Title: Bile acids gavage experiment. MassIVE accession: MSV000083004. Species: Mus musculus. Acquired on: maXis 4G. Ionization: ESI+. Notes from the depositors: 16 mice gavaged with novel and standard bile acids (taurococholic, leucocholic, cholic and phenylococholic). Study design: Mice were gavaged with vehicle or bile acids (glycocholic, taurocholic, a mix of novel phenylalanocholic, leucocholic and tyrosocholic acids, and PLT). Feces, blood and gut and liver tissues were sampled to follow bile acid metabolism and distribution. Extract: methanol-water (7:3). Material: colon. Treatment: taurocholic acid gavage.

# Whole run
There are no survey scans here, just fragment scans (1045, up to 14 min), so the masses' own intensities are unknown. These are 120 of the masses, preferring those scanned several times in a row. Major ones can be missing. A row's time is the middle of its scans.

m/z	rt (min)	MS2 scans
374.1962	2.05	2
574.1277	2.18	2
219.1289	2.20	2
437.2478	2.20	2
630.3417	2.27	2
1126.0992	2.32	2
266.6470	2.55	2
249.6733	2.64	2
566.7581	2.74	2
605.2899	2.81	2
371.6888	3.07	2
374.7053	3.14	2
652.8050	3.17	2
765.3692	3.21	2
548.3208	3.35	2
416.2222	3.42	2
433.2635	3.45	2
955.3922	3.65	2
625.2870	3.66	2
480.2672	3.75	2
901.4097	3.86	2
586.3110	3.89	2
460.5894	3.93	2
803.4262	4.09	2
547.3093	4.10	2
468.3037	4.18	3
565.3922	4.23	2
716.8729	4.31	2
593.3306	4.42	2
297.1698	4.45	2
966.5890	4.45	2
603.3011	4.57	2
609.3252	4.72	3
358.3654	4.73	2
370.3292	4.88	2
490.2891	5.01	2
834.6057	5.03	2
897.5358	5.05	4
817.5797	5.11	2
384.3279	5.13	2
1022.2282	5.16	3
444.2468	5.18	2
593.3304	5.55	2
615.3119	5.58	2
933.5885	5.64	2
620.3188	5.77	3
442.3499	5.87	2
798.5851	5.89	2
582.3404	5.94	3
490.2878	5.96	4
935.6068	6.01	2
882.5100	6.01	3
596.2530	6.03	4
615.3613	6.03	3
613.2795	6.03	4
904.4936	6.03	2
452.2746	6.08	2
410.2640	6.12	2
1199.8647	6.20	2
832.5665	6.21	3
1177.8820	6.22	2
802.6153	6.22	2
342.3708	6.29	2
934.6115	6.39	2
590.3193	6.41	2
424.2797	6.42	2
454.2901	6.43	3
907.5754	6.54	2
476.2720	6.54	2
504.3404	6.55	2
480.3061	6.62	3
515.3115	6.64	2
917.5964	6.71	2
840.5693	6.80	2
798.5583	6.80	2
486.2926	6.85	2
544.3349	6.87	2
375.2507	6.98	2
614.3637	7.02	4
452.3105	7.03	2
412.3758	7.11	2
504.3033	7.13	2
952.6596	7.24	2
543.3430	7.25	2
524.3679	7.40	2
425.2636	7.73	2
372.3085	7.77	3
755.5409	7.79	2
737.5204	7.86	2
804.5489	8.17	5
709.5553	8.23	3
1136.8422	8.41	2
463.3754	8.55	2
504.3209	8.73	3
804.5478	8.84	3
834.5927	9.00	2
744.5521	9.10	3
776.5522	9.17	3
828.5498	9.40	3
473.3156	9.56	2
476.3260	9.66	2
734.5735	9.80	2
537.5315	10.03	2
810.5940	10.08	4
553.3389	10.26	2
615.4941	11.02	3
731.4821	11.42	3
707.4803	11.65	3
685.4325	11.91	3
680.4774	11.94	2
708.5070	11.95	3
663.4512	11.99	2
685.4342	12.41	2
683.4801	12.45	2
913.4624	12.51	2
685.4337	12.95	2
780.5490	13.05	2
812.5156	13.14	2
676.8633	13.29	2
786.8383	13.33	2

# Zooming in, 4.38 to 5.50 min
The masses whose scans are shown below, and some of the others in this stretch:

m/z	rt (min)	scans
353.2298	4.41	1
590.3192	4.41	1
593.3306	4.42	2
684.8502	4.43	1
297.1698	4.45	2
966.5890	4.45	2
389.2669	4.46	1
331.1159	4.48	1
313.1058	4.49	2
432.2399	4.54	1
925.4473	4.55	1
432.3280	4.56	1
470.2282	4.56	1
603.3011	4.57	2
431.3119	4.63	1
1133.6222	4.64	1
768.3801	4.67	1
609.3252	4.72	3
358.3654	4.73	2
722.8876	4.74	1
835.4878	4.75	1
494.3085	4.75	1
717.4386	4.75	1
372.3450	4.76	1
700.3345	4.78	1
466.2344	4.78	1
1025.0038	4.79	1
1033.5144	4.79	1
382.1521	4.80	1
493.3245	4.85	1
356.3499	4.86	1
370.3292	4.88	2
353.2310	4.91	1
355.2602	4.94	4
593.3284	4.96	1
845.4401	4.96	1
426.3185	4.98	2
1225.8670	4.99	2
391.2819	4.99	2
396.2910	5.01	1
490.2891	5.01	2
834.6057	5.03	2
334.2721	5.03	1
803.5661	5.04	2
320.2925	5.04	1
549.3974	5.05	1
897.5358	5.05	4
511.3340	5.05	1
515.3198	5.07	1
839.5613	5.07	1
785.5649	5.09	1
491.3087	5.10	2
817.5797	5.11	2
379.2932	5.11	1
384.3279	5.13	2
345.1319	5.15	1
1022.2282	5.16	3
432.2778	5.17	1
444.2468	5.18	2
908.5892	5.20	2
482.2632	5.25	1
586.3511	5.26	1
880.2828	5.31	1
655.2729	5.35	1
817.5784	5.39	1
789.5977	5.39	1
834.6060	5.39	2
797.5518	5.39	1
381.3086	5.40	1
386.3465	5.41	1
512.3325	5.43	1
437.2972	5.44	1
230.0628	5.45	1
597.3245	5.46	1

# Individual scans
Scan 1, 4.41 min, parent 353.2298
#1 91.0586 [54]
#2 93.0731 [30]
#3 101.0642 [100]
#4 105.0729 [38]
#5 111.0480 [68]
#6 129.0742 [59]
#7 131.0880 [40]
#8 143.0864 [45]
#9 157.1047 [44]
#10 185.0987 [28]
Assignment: Ion formula C20H33O5+; adduct and structure open. A better scan would help confirm this. Much of the strong signal is not assigned to this ion.

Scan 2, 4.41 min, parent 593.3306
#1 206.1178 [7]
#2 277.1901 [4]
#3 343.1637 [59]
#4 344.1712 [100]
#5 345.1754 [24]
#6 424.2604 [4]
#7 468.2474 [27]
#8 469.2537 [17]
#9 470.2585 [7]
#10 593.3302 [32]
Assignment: C33H45N4O6+; most likely C33H44N4O6 as [M+H]+. No structure assigned. Class: Tetrapyrroles and derivatives.
Peaks:
- 206.1178 C12H16NO2+
- 343.1637 C14H23N4O6+
- 344.1712 C14H24N4O6+•
- 593.3302 C33H45N4O6+ precursor
Possible structures for C33H44N4O6 [M+H]+ (probability):
- CCC1=C(C)C(Cc2[nH]c(C=C3N=C(CC4NC(=O)C(C)C4CC)C(C)=C3CCC(=O)O)c(CCC(=O)O)c2C)NC1=O (in silico) (0.16)
- something else (0.84)

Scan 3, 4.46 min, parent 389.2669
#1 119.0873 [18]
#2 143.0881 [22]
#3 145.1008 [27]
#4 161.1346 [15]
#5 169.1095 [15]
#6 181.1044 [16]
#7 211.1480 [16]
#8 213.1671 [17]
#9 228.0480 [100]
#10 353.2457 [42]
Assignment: Ion formula C24H37O4+; adduct and structure open. A better scan would help confirm this. Much of the strong signal is not assigned to this ion.

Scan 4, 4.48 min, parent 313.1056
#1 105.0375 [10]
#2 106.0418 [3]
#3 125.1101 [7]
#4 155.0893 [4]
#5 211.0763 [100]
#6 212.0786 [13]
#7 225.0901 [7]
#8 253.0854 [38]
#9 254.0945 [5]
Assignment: Tentative composition C18H17O5+. A better scan would help confirm this.
Peaks:
- 211.0763 C14H11O2+

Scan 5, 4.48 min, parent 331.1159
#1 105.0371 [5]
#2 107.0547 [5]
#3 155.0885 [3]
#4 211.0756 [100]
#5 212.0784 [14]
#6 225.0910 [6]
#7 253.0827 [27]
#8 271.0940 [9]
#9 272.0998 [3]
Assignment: Tentative composition C18H19O6+. This ion alone may not settle the call.
Peaks:
- 211.0756 C14H11O2+

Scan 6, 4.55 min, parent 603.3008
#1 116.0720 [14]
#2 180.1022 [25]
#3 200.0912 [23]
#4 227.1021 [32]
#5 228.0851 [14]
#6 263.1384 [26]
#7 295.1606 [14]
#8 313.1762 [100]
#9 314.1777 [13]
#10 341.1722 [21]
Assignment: C30H43N4O9+; most likely C30H42N4O9 as [M+H]+. No structure assigned. A better scan would help confirm this.
Peaks:
- 116.0720 C5H10NO2+
- 180.1022 C10H14NO2+
- 200.0912 C7H12N4O3+•
- 341.1722 C16H25N2O6+

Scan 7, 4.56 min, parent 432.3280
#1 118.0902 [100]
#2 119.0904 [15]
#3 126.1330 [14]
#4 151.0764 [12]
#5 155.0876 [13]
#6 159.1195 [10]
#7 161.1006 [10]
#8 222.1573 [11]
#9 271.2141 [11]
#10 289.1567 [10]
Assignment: Fragments with one fitting formula: 151.0764 C9H11O2+.

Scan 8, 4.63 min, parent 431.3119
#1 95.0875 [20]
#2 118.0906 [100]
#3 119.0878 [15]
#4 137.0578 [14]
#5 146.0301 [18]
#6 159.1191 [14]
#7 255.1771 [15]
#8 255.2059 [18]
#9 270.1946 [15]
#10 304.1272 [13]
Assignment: Ion formula C27H43O4+; adduct and structure open. A better scan would help confirm this. Much of the strong signal is not assigned to this ion.

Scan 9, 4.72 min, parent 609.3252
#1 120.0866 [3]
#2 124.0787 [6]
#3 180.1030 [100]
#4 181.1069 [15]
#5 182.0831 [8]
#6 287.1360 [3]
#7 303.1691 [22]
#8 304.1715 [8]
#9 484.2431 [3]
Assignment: C33H45N4O7+; most likely C33H44N4O7 as [M+H]+. No structure assigned. Class: Tetrapyrroles and derivatives.
Peaks:
- 180.1030 C10H14NO2+
- 182.0831 C9H12NO3+

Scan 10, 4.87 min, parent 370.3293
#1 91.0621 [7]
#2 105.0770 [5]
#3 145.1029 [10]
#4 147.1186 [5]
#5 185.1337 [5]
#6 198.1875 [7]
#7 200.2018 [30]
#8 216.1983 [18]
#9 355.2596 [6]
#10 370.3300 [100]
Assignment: No annotation.

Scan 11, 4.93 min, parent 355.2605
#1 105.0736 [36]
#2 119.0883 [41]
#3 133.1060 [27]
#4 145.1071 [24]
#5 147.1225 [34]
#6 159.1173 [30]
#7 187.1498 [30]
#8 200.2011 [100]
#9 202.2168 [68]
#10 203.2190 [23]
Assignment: Ion formula C24H35O2+; adduct and structure open. A better scan would help confirm this. Much of the strong signal is not assigned to this ion.

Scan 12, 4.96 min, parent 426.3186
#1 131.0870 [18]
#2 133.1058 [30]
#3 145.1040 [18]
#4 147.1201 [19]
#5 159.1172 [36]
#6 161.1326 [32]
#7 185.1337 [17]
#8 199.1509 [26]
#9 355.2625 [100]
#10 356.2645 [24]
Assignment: Ion formula C24H44NO5+; adduct and structure open. A better scan would help confirm this.

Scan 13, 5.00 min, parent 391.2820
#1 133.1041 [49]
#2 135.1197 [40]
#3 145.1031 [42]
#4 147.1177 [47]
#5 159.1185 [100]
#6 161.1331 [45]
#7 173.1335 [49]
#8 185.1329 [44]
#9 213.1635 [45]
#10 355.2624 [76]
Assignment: Ion formula C24H39O4+; adduct and structure open. A better scan would help confirm this.

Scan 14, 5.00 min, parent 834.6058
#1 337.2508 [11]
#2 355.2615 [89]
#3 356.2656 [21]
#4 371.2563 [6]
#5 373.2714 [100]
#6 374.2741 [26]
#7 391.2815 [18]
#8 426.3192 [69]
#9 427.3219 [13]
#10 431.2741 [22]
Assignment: Tentative composition C48H84NO10+. This ion alone may not settle the call.

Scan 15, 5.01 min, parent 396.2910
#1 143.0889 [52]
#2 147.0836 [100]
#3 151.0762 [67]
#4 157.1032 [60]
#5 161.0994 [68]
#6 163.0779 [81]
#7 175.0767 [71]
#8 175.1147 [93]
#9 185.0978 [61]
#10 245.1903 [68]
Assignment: Fragments with one fitting formula: 151.0762 C9H11O2+.

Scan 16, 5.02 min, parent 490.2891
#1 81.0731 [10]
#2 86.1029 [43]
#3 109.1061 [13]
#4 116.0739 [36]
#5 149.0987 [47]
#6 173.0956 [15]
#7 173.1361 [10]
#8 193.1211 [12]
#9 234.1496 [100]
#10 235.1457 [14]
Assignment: Tentative composition C26H40N3O6+. A better scan would help confirm this.

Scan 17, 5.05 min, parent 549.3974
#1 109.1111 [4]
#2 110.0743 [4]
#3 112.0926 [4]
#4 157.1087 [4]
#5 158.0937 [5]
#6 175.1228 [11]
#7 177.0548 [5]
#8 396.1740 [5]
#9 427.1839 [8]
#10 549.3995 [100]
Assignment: Fragments with one fitting formula: 158.0937 C6H12N3O2+, 157.1087 C6H13N4O+.

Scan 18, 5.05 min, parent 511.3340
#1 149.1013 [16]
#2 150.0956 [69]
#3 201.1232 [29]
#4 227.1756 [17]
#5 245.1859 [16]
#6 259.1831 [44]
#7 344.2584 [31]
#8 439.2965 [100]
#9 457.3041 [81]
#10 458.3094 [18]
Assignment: Tentative composition C27H47N2O7+. A better scan would help confirm this.

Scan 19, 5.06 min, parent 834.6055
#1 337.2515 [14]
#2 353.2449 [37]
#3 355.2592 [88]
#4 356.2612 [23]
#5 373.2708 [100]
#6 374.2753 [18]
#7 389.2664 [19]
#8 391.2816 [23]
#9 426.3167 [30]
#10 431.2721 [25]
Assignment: Ion formula C48H84NO10+; adduct and structure open. This ion alone may not settle the call.

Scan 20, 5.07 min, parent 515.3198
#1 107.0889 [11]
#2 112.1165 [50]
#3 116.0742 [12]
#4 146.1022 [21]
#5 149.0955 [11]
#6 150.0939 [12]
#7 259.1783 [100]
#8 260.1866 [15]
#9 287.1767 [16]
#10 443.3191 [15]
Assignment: Tentative composition C28H43N4O5+.
Peaks:
- 149.0955 C8H11N3+•
- 259.1783 C11H23N4O3+
- 260.1866 C13H26NO4+
- 287.1767 C17H23N2O2+
Possible structures for C28H42N4O5 [M+H]+ (probability):
- CC(C)CC1NCCN(C(Cc2ccccc2)C(=O)N2CCC(CC(N)=O)C2C(=O)OC(C)(C)C)C1=O (0.15)
- something else (0.85)

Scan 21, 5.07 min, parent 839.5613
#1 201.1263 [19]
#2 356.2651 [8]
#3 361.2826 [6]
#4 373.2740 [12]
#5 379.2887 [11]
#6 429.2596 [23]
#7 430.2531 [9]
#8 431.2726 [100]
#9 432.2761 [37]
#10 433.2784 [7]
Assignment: Tentative composition C48H80NaO10+.
Peaks:
- 201.1263 C12H18NaO+
- 373.2740 C22H38NaO3+
- 429.2596 C33H33+

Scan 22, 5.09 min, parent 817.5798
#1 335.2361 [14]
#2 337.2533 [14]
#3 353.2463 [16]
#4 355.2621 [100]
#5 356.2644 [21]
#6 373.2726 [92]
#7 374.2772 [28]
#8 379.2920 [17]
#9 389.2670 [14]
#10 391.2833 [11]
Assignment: Ion formula C48H81O10+; adduct and structure open. A better scan would help confirm this.

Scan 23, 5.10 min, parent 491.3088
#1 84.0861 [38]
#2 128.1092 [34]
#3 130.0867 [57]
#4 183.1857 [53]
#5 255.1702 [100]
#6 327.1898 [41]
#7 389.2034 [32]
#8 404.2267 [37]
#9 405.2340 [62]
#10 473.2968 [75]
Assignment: Tentative composition C27H43N2O6+.

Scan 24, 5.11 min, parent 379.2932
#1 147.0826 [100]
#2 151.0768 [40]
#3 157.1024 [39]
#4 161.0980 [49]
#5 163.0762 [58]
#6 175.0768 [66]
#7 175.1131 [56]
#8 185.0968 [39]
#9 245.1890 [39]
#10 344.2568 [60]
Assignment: Fragments with one fitting formula: 157.1024 C12H13+.

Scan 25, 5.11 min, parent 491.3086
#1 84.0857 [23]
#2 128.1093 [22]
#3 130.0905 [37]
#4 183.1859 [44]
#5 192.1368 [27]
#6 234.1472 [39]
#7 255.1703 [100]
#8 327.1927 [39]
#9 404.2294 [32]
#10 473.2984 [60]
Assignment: Tentative composition C27H43N2O6+.

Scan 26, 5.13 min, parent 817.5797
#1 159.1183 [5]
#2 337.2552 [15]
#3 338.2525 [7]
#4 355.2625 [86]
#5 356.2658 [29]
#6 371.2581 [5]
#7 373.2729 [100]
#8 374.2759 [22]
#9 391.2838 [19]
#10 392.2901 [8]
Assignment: Ion formula C48H81O10+; adduct and structure open. A better scan would help confirm this.

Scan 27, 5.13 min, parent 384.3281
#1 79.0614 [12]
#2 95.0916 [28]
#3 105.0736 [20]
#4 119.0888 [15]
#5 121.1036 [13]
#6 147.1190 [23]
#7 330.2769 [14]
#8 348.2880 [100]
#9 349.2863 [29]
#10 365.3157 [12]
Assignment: Not annotated.

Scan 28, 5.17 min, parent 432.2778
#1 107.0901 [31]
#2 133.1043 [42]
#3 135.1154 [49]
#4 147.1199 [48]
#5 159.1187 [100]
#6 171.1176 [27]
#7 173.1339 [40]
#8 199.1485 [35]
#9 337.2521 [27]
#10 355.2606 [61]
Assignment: Tentative composition C18H42NO10+. This spectrum alone may not be enough to confirm it. Much of the strong signal is not assigned to this ion.

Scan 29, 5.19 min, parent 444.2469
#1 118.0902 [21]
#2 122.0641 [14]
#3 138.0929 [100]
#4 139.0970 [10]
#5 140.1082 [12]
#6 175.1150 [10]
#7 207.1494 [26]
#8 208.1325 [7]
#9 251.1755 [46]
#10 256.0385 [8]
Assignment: Tentative composition C24H34N3O5+.
Peaks:
- 138.0929 C8H12NO+
- 140.1082 C8H14NO+
- 207.1494 C12H19N2O+

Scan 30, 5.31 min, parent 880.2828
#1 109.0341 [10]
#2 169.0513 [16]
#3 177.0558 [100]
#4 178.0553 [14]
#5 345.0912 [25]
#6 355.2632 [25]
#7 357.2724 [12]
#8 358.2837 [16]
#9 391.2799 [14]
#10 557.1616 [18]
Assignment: Tentative composition C40H50NO21+.
Peaks:
- 169.0513 C8H9O4+
- 177.0558 C10H9O3+
- 557.1616 C20H31NO17+•

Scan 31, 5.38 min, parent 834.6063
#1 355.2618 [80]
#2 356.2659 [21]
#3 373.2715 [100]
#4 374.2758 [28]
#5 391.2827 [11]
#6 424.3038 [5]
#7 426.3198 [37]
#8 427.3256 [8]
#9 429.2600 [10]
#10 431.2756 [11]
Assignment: Tentative composition C48H84NO10+. This ion alone may not settle the call.

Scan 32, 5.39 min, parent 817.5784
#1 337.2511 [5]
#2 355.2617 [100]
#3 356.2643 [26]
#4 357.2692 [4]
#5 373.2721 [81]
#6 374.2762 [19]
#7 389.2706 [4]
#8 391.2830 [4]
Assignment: Ion formula C48H81O10+; adduct and structure open. A better scan would help confirm this.

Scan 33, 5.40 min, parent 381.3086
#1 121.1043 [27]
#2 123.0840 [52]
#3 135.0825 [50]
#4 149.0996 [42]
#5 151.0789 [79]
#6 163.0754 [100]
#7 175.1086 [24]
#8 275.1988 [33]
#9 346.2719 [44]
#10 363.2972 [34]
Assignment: Tentative composition C22H41N2O3+. This spectrum alone may not be enough to confirm it. Much of the strong signal is not assigned to this ion.

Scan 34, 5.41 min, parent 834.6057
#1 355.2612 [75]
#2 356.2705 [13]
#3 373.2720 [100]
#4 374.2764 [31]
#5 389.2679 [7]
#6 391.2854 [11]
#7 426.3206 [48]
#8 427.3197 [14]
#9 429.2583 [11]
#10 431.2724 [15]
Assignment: Ion formula C48H84NO10+; adduct and structure open. This ion alone may not settle the call.

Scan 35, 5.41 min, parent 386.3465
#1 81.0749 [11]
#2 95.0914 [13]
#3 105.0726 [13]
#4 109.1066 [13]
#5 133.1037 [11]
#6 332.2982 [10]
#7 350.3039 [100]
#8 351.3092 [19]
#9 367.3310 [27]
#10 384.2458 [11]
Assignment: No confident match or formula.

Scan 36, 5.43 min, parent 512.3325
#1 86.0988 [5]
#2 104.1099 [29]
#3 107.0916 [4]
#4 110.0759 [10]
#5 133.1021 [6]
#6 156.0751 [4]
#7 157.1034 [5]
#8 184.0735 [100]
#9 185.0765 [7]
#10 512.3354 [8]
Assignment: C24H51NO8P+; most likely C24H50NO8P as [M+H]+. No structure assigned. Class: Glycerophospholipids.
Peaks:
- 133.1021 C10H13+
- 184.0735 C5H15NO4P+
- 512.3354 C24H51NO8P+ precursor

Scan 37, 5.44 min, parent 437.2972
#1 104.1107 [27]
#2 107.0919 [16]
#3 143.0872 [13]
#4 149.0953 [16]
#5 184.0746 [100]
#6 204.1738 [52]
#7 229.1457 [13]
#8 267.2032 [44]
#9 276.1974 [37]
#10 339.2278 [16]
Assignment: Not annotated.

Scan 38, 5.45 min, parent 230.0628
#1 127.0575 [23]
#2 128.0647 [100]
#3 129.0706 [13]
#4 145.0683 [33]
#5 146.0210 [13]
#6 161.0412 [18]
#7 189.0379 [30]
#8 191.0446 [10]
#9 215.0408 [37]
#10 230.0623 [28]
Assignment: Tentative composition C13H12NOS+. This spectrum alone may not be enough to confirm it.

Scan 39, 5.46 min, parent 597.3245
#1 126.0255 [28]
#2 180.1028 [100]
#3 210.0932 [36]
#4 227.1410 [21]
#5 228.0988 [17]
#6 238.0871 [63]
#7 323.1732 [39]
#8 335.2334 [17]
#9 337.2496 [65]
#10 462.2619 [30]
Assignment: Tentative composition C32H45N4O7+. This ion alone may not settle the call.
Peaks:
- 180.1028 C10H14NO2+
- 210.0932 C14H12NO+
- 227.1410 C11H19N2O3+
- 228.0988 C9H14N3O4+
- 238.0871 C15H12NO2+
- 323.1732 C15H23N4O4+
- 337.2496 C19H33N2O3+
- 462.2619 C24H36N3O6+

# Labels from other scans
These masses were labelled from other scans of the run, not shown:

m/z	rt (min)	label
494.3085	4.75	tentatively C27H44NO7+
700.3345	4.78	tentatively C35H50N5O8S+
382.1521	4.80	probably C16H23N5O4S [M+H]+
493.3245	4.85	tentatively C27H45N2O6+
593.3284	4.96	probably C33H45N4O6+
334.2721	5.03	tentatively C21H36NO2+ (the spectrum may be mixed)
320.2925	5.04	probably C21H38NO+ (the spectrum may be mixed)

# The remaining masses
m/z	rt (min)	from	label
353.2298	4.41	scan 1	probably C20H33O5+ (the spectrum may be mixed)
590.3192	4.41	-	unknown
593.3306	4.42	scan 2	probably C33H44N4O6 [M+H]+
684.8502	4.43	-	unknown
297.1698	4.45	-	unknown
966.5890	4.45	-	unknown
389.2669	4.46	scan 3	probably C24H37O4+ (the spectrum may be mixed)
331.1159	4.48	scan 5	tentatively C18H19O6+
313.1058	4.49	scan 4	tentatively C18H17O5+
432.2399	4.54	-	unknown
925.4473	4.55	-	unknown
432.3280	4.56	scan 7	unknown
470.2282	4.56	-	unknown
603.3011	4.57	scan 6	probably C30H42N4O9 [M+H]+
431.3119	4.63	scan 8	probably C27H43O4+ (the spectrum may be mixed)
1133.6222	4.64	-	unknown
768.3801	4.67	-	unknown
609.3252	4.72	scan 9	probably C33H44N4O7 [M+H]+
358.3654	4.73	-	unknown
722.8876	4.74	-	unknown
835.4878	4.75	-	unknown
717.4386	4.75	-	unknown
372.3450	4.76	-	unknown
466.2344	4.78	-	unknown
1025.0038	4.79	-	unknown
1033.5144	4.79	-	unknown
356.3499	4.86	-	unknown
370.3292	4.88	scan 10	unknown
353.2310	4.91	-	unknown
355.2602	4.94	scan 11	probably C24H35O2+ (the spectrum may be mixed)
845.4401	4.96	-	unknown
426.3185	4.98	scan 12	probably C24H44NO5+
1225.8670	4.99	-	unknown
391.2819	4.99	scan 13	probably C24H39O4+
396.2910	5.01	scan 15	unknown
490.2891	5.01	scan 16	tentatively C26H40N3O6+
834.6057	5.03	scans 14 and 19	tentatively C48H84NO10+
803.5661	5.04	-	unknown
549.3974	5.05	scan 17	unknown
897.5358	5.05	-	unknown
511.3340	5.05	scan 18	tentatively C27H47N2O7+
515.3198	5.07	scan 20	tentatively C28H43N4O5+
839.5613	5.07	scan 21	tentatively C48H80NaO10+
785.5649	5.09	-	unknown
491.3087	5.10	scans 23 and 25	tentatively C27H43N2O6+
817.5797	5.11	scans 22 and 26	probably C48H81O10+
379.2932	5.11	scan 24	unknown
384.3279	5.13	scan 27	unknown
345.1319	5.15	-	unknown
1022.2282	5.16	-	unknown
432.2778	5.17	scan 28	tentatively C18H42NO10+ (the spectrum may be mixed)
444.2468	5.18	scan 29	tentatively C24H34N3O5+
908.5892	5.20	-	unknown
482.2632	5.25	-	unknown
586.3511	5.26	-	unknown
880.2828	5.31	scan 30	tentatively C40H50NO21+
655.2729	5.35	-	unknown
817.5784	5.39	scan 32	probably C48H81O10+
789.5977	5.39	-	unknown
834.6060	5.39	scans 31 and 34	tentatively C48H84NO10+
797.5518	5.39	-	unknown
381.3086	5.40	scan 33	tentatively C22H41N2O3+ (the spectrum may be mixed)
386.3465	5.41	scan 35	unknown
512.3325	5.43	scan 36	probably C24H50NO8P [M+H]+
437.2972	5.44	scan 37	unknown
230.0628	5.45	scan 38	tentatively C13H12NOS+
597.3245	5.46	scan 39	tentatively C32H45N4O7+